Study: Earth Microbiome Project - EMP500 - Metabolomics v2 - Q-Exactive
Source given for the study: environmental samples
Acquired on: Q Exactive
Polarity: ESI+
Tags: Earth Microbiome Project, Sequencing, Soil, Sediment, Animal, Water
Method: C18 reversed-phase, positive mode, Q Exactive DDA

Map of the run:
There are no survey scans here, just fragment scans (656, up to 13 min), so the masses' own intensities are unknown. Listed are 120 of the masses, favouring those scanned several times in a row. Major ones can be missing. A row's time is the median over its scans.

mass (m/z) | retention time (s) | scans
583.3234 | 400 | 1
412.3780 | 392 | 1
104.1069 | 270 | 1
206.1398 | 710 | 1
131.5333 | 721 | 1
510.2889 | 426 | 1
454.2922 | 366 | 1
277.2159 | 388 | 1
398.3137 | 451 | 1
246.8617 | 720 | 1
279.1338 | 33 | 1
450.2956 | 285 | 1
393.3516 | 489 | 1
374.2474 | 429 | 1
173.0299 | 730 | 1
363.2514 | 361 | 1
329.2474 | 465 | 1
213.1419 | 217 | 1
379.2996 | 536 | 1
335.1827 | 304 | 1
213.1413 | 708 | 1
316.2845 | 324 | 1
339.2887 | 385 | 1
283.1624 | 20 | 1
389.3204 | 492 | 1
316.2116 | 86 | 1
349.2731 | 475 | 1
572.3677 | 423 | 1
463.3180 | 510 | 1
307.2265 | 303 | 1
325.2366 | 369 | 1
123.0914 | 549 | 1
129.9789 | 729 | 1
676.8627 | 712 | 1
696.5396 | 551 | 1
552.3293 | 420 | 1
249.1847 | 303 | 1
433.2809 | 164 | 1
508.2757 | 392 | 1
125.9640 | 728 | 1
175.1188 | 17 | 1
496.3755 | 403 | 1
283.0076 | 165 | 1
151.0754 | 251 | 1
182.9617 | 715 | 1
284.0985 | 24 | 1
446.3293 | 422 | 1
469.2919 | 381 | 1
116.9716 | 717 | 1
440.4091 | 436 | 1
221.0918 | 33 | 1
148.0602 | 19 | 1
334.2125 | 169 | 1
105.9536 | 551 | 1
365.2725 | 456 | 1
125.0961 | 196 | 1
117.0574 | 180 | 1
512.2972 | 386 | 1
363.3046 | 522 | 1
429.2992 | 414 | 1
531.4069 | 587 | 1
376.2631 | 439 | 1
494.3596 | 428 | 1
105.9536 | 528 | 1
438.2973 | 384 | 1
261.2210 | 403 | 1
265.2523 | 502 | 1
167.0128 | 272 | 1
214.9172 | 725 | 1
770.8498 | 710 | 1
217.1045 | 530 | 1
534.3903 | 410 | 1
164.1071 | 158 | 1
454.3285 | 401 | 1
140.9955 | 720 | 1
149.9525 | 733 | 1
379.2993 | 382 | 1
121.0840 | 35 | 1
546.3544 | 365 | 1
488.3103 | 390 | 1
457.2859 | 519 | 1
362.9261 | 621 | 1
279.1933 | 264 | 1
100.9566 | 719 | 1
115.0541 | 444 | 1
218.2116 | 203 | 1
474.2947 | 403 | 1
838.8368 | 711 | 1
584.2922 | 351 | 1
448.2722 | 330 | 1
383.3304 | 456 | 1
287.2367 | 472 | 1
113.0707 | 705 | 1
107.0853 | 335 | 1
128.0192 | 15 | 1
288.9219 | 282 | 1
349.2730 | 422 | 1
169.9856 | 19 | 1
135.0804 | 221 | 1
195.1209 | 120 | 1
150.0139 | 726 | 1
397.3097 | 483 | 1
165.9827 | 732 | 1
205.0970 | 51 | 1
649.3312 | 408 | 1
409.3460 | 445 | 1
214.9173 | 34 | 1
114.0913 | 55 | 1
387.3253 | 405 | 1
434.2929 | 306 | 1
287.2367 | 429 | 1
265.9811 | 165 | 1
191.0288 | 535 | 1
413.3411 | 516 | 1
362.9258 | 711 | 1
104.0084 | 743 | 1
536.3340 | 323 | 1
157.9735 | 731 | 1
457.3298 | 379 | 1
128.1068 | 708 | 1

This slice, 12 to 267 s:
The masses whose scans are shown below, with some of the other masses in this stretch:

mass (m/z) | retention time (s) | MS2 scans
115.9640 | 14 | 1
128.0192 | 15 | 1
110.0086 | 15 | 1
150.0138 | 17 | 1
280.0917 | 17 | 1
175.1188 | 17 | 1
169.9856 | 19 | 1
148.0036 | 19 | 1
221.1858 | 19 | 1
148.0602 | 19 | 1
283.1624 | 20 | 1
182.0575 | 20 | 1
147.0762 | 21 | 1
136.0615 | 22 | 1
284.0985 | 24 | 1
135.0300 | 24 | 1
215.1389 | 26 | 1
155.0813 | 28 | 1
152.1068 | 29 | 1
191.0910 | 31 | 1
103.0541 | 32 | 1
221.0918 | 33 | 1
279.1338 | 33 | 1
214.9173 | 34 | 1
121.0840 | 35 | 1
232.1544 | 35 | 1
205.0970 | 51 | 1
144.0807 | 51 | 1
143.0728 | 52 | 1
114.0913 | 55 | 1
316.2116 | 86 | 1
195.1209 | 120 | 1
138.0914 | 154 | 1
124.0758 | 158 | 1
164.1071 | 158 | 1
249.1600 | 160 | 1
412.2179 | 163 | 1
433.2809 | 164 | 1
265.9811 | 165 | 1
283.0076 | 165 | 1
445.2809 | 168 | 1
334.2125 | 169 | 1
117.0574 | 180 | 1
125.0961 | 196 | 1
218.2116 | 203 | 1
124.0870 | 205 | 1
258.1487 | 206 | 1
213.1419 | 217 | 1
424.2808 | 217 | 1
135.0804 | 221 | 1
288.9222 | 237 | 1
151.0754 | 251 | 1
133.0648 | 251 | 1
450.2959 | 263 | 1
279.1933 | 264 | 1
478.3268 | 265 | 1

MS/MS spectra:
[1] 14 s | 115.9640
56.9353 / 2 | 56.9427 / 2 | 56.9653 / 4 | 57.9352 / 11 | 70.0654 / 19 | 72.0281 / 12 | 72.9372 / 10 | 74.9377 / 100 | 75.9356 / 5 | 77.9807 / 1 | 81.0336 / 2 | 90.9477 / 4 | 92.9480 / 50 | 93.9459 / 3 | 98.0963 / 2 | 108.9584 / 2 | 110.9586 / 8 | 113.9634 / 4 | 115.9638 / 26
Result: Reads as nickel adduct ion (NiC2H4NO+). Estimated probability 0.77.

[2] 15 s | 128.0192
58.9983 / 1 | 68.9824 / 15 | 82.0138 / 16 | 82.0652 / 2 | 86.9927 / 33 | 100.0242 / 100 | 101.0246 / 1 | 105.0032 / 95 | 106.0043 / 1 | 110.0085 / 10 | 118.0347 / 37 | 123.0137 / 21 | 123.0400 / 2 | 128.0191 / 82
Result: Reads as magnesium adduct ion (MgC3H6NO3+). Estimated probability 0.73.

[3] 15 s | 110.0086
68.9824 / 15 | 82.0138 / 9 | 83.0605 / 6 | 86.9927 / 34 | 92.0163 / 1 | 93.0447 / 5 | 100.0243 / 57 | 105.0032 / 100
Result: Reads as magnesium adduct ion (MgC3H4NO2+). Estimated probability 0.96.

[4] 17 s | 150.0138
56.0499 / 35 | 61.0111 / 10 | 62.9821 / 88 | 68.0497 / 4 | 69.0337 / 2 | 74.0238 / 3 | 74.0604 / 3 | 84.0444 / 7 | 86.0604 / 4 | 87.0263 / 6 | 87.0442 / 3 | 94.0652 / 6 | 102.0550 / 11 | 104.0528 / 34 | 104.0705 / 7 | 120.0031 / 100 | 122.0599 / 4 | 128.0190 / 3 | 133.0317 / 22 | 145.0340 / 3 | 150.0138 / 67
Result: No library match. No confident formula. Precursor loses CH2O to 120.0031.

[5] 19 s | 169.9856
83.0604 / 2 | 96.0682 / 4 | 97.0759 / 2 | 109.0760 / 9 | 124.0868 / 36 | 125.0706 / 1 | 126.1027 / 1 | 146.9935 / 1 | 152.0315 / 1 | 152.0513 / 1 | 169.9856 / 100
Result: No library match. No confident formula.

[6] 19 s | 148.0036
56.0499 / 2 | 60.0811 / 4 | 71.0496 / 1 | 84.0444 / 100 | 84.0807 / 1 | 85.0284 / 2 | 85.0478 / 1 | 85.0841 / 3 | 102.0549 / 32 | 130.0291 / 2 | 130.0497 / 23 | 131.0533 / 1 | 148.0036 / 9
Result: The ion is C2H7NNaO3S+. Another ion of the same compound would help confirm this. Some main peaks are unassigned, so the spectrum may be mixed.

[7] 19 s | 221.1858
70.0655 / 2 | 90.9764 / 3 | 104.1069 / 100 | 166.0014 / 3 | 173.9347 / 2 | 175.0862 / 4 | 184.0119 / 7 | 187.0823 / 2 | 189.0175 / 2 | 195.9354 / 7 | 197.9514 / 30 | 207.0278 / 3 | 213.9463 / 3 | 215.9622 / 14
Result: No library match. Candidate ion formulas, none certain: C10H25N2O3+ 0.12. Fragments with one fitting formula: 104.1069 C5H14NO+.

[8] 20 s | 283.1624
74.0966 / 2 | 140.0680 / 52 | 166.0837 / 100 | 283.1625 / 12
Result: Tentative composition C12H24N2NaO4+. Another ion of the same compound would help confirm this. Estimated probability 0.86.
Peaks:
140.0680 C5H11NNaO2+
166.0837 C7H13NNaO2+
283.1625 C12H24N2NaO4+ precursor

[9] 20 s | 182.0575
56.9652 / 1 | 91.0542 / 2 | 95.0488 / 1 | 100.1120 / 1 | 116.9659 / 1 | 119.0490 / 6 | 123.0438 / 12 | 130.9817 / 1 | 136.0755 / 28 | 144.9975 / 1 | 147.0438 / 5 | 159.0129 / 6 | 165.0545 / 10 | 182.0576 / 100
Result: The ion is C10H9NNaO+. Another ion of the same compound would help confirm this.

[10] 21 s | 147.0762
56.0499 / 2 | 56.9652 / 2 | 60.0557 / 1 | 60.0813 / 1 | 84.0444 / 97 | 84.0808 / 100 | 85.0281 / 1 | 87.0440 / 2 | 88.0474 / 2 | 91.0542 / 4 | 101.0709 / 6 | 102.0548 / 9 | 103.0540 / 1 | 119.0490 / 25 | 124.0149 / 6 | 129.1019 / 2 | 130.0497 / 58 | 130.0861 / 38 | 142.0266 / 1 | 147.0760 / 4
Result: The ion is C5H11N2O3+.

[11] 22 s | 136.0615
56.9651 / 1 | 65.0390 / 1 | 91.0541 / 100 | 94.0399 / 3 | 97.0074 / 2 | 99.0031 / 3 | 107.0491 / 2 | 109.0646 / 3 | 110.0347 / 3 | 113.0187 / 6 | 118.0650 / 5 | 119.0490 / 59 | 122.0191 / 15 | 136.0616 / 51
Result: The ion is C5H6N5+. Some main peaks are unassigned, so the spectrum may be mixed.

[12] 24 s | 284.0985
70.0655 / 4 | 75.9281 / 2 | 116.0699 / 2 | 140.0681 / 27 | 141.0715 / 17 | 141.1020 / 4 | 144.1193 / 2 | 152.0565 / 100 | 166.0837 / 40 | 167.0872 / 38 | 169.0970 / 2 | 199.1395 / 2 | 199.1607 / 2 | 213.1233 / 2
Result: [M+H]+ of C10H13N5O5; best candidate, uncertain: Guanosine, Nc1nc2c(ncn2C2OC(CO)C(O)C2O)c(=O)[nH]1. This scan alone may not settle the call. Estimated probability 0.62.
Candidates for C10H13N5O5 [M+H]+, with the chance of each:
Guanosine, Nc1nc2c(ncn2C2OC(CO)C(O)C2O)c(=O)[nH]1: 62%
other: 38%
Peaks:
70.0655 C4H8N+
140.0681 C5H8N4O+•
152.0565 C5H6N5O+

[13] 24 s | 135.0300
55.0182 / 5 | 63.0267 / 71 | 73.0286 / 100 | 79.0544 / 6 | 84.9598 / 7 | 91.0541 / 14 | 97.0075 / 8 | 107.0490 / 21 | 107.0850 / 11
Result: Tentative composition C5H3N4O+. Another ion of the same compound would help confirm this.

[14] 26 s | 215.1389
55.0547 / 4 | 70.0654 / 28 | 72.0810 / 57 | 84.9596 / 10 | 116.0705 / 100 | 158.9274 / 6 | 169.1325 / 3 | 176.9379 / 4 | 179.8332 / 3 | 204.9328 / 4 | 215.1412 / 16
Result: Likely Valylproline, CC(C)C(N)C(=O)N1CCCC1C(=O)O or a close isomer (C10H18N2O3, [M+H]+). Estimated probability 0.75. Likely class: Carboxylic acids and derivatives.
Peaks:
70.0654 C4H8N+
72.0810 C4H10N+
116.0705 C5H10NO2+
215.1412 C10H19N2O3+ precursor

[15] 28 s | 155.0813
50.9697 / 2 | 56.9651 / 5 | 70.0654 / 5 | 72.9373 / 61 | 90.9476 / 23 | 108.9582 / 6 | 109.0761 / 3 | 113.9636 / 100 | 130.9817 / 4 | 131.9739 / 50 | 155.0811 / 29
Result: Reads as inorganic or metal-containing ion. Estimated probability 0.80.

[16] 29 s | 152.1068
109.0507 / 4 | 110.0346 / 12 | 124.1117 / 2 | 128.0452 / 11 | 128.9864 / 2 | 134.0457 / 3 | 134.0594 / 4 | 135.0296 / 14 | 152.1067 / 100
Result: Tentative composition C9H14NO+. This scan alone may not settle the call.

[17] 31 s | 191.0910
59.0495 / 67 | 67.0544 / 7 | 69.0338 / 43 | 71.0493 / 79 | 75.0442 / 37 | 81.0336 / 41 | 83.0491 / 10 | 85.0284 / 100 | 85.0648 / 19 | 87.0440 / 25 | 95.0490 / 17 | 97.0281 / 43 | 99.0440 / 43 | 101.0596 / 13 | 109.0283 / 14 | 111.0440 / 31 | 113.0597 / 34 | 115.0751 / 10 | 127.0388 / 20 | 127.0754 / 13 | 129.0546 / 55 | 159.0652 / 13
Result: Ion C8H15O5+, likely [M+H]+ of C8H14O5; structure open. Estimated probability 0.86.
Peaks:
59.0495 C3H7O+
67.0544 C5H7+
69.0338 C4H5O+
71.0493 C4H7O+
75.0442 C3H7O2+
81.0336 C5H5O+
83.0491 C5H7O+
85.0284 C4H5O2+
85.0648 C5H9O+
87.0440 C4H7O2+
95.0490 C6H7O+
97.0281 C5H5O2+
99.0440 C5H7O2+
101.0596 C5H9O2+
109.0283 C6H5O2+
111.0440 C6H7O2+
113.0597 C6H9O2+
115.0751 C6H11O2+
127.0388 C6H7O3+
127.0754 C7H11O2+
129.0546 C6H9O3+
159.0652 C7H11O4+

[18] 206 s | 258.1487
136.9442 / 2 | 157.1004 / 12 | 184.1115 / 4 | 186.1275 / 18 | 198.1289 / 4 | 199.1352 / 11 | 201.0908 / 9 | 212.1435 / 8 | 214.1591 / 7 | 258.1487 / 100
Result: The ion is C16H20NO2+. Estimated probability 0.97.
Peaks:
157.1004 C12H13+
184.1115 C13H14N+
186.1275 C13H16N+
199.1352 C14H17N+•
201.0908 C13H13O2+
212.1435 C15H18N+
214.1591 C15H20N+
258.1487 C16H20NO2+ precursor

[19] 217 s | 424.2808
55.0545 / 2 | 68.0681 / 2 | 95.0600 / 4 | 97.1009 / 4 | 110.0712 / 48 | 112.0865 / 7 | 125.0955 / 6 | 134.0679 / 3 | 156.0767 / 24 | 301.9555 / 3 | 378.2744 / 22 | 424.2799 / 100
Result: Ion C22H38N3O5+, likely [M+H]+ of C22H37N3O5; structure open. Estimated probability 0.96. Likely class: Carboxylic acids and derivatives.
Candidates for C22H37N3O5 [M+H]+, with the chance of each:
O=C(O)CCCCCCCCCCCCCCC(=O)NC(Cc1cnc[nH]1)C(=O)O (in silico): 13%
CCCCCCCC(=O)OCCCCCCCC(=O)NC(Cc1cnc[nH]1)C(=O)O (in silico): 3%
other: 84%
Peaks:
55.0545 C4H7+
95.0600 C5H7N2+
97.1009 C7H13+
110.0712 C5H8N3+
112.0865 C5H10N3+
125.0955 C8H13O+
156.0767 C6H10N3O2+
378.2744 C21H36N3O3+
424.2799 C22H38N3O5+ precursor

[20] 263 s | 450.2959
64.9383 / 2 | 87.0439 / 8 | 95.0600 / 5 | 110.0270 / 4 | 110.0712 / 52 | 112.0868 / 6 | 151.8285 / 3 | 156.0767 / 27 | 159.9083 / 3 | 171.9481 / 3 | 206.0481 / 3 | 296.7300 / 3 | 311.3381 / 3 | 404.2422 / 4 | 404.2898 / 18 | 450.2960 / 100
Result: Ion C24H40N3O5+, likely [M+H]+ of C24H39N3O5; structure open. Estimated probability 0.72.
Peaks:
87.0439 C4H7O2+
95.0600 C5H7N2+
110.0712 C5H8N3+
112.0868 C5H10N3+
156.0767 C6H10N3O2+
404.2422 C23H34NO5+
404.2898 C23H38N3O3+
450.2960 C24H40N3O5+ precursor

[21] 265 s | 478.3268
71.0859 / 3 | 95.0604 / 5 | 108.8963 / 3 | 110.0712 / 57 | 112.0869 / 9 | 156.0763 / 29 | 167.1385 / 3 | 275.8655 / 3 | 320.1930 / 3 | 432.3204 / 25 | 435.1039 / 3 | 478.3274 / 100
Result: Ion C26H44N3O5+, likely [M+H]+ of C26H43N3O5; structure open. Estimated probability 0.84.
Peaks:
71.0859 C5H11+
95.0604 C5H7N2+
110.0712 C5H8N3+
112.0869 C5H10N3+
156.0763 C6H10N3O2+
432.3204 C25H42N3O3+
478.3274 C26H44N3O5+ precursor

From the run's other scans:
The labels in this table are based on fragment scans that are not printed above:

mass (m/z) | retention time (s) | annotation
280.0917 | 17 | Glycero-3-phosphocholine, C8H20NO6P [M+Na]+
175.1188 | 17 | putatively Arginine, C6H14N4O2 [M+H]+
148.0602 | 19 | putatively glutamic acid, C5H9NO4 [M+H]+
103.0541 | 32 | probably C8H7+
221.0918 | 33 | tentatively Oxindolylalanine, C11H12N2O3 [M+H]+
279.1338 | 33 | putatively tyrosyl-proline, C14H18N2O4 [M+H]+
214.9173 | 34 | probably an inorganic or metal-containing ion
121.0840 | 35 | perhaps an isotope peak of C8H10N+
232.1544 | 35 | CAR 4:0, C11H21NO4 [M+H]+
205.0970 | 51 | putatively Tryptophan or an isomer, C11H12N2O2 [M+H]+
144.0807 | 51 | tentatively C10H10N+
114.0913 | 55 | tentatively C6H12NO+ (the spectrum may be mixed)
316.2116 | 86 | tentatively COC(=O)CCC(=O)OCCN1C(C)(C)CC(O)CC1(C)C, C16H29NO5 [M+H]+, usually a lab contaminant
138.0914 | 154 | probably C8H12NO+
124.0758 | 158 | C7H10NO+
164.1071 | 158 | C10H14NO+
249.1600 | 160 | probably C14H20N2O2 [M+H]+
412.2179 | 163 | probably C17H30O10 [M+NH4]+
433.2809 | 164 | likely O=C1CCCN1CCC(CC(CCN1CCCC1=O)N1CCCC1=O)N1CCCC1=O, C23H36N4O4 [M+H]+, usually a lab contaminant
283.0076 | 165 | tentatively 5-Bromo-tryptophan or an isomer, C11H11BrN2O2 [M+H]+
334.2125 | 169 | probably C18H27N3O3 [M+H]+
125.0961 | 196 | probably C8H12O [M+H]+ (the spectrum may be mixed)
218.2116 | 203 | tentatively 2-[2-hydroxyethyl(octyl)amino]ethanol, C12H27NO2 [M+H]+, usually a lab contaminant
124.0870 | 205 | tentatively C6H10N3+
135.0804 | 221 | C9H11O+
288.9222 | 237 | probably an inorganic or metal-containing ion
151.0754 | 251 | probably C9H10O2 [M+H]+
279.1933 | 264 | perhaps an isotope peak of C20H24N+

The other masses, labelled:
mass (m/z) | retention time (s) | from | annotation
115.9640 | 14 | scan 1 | probably a nickel adduct ion
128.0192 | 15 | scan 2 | probably a magnesium adduct ion
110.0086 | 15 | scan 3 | probably a magnesium adduct ion
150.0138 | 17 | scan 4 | unlabelled
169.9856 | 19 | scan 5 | unlabelled
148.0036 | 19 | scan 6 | probably C2H7NNaO3S+ (the spectrum may be mixed)
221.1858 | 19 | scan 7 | unlabelled
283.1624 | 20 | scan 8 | tentatively C12H24N2NaO4+
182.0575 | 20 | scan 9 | probably C10H9NNaO+
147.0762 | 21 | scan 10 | probably C5H11N2O3+
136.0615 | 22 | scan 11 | probably C5H6N5+ (the spectrum may be mixed)
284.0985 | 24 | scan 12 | tentatively Guanosine, C10H13N5O5 [M+H]+
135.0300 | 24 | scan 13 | tentatively C5H3N4O+
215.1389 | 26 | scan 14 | likely Valylproline or an isomer, C10H18N2O3 [M+H]+
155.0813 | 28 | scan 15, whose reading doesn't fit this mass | unlabelled
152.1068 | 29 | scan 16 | tentatively C9H14NO+
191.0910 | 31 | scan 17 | probably C8H14O5 [M+H]+
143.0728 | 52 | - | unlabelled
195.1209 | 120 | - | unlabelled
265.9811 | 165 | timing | probably [M+H-NH3]+ of the molecule that gives 283.0076 (tentatively 5-Bromo-tryptophan or an isomer)
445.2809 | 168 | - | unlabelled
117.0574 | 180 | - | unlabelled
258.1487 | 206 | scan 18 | C16H20NO2+
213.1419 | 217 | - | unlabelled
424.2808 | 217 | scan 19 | probably C22H37N3O5 [M+H]+
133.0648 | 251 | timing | probably [M+H-H2O]+ of the molecule that gives 151.0754 (C9H10O2)
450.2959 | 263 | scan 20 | probably C24H39N3O5 [M+H]+
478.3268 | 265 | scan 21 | probably C26H43N3O5 [M+H]+

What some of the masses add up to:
- At 165 s, 2 masses probably come from one molecule, tentatively 5-Bromo-tryptophan or an isomer (C11H11BrN2O2): 283.0076 [M+H]+ and 265.9811 [M+H-NH3]+.
- At 251 s, 2 masses probably come from one molecule, C9H10O2: 151.0754 [M+H]+ and 133.0648 [M+H-H2O]+.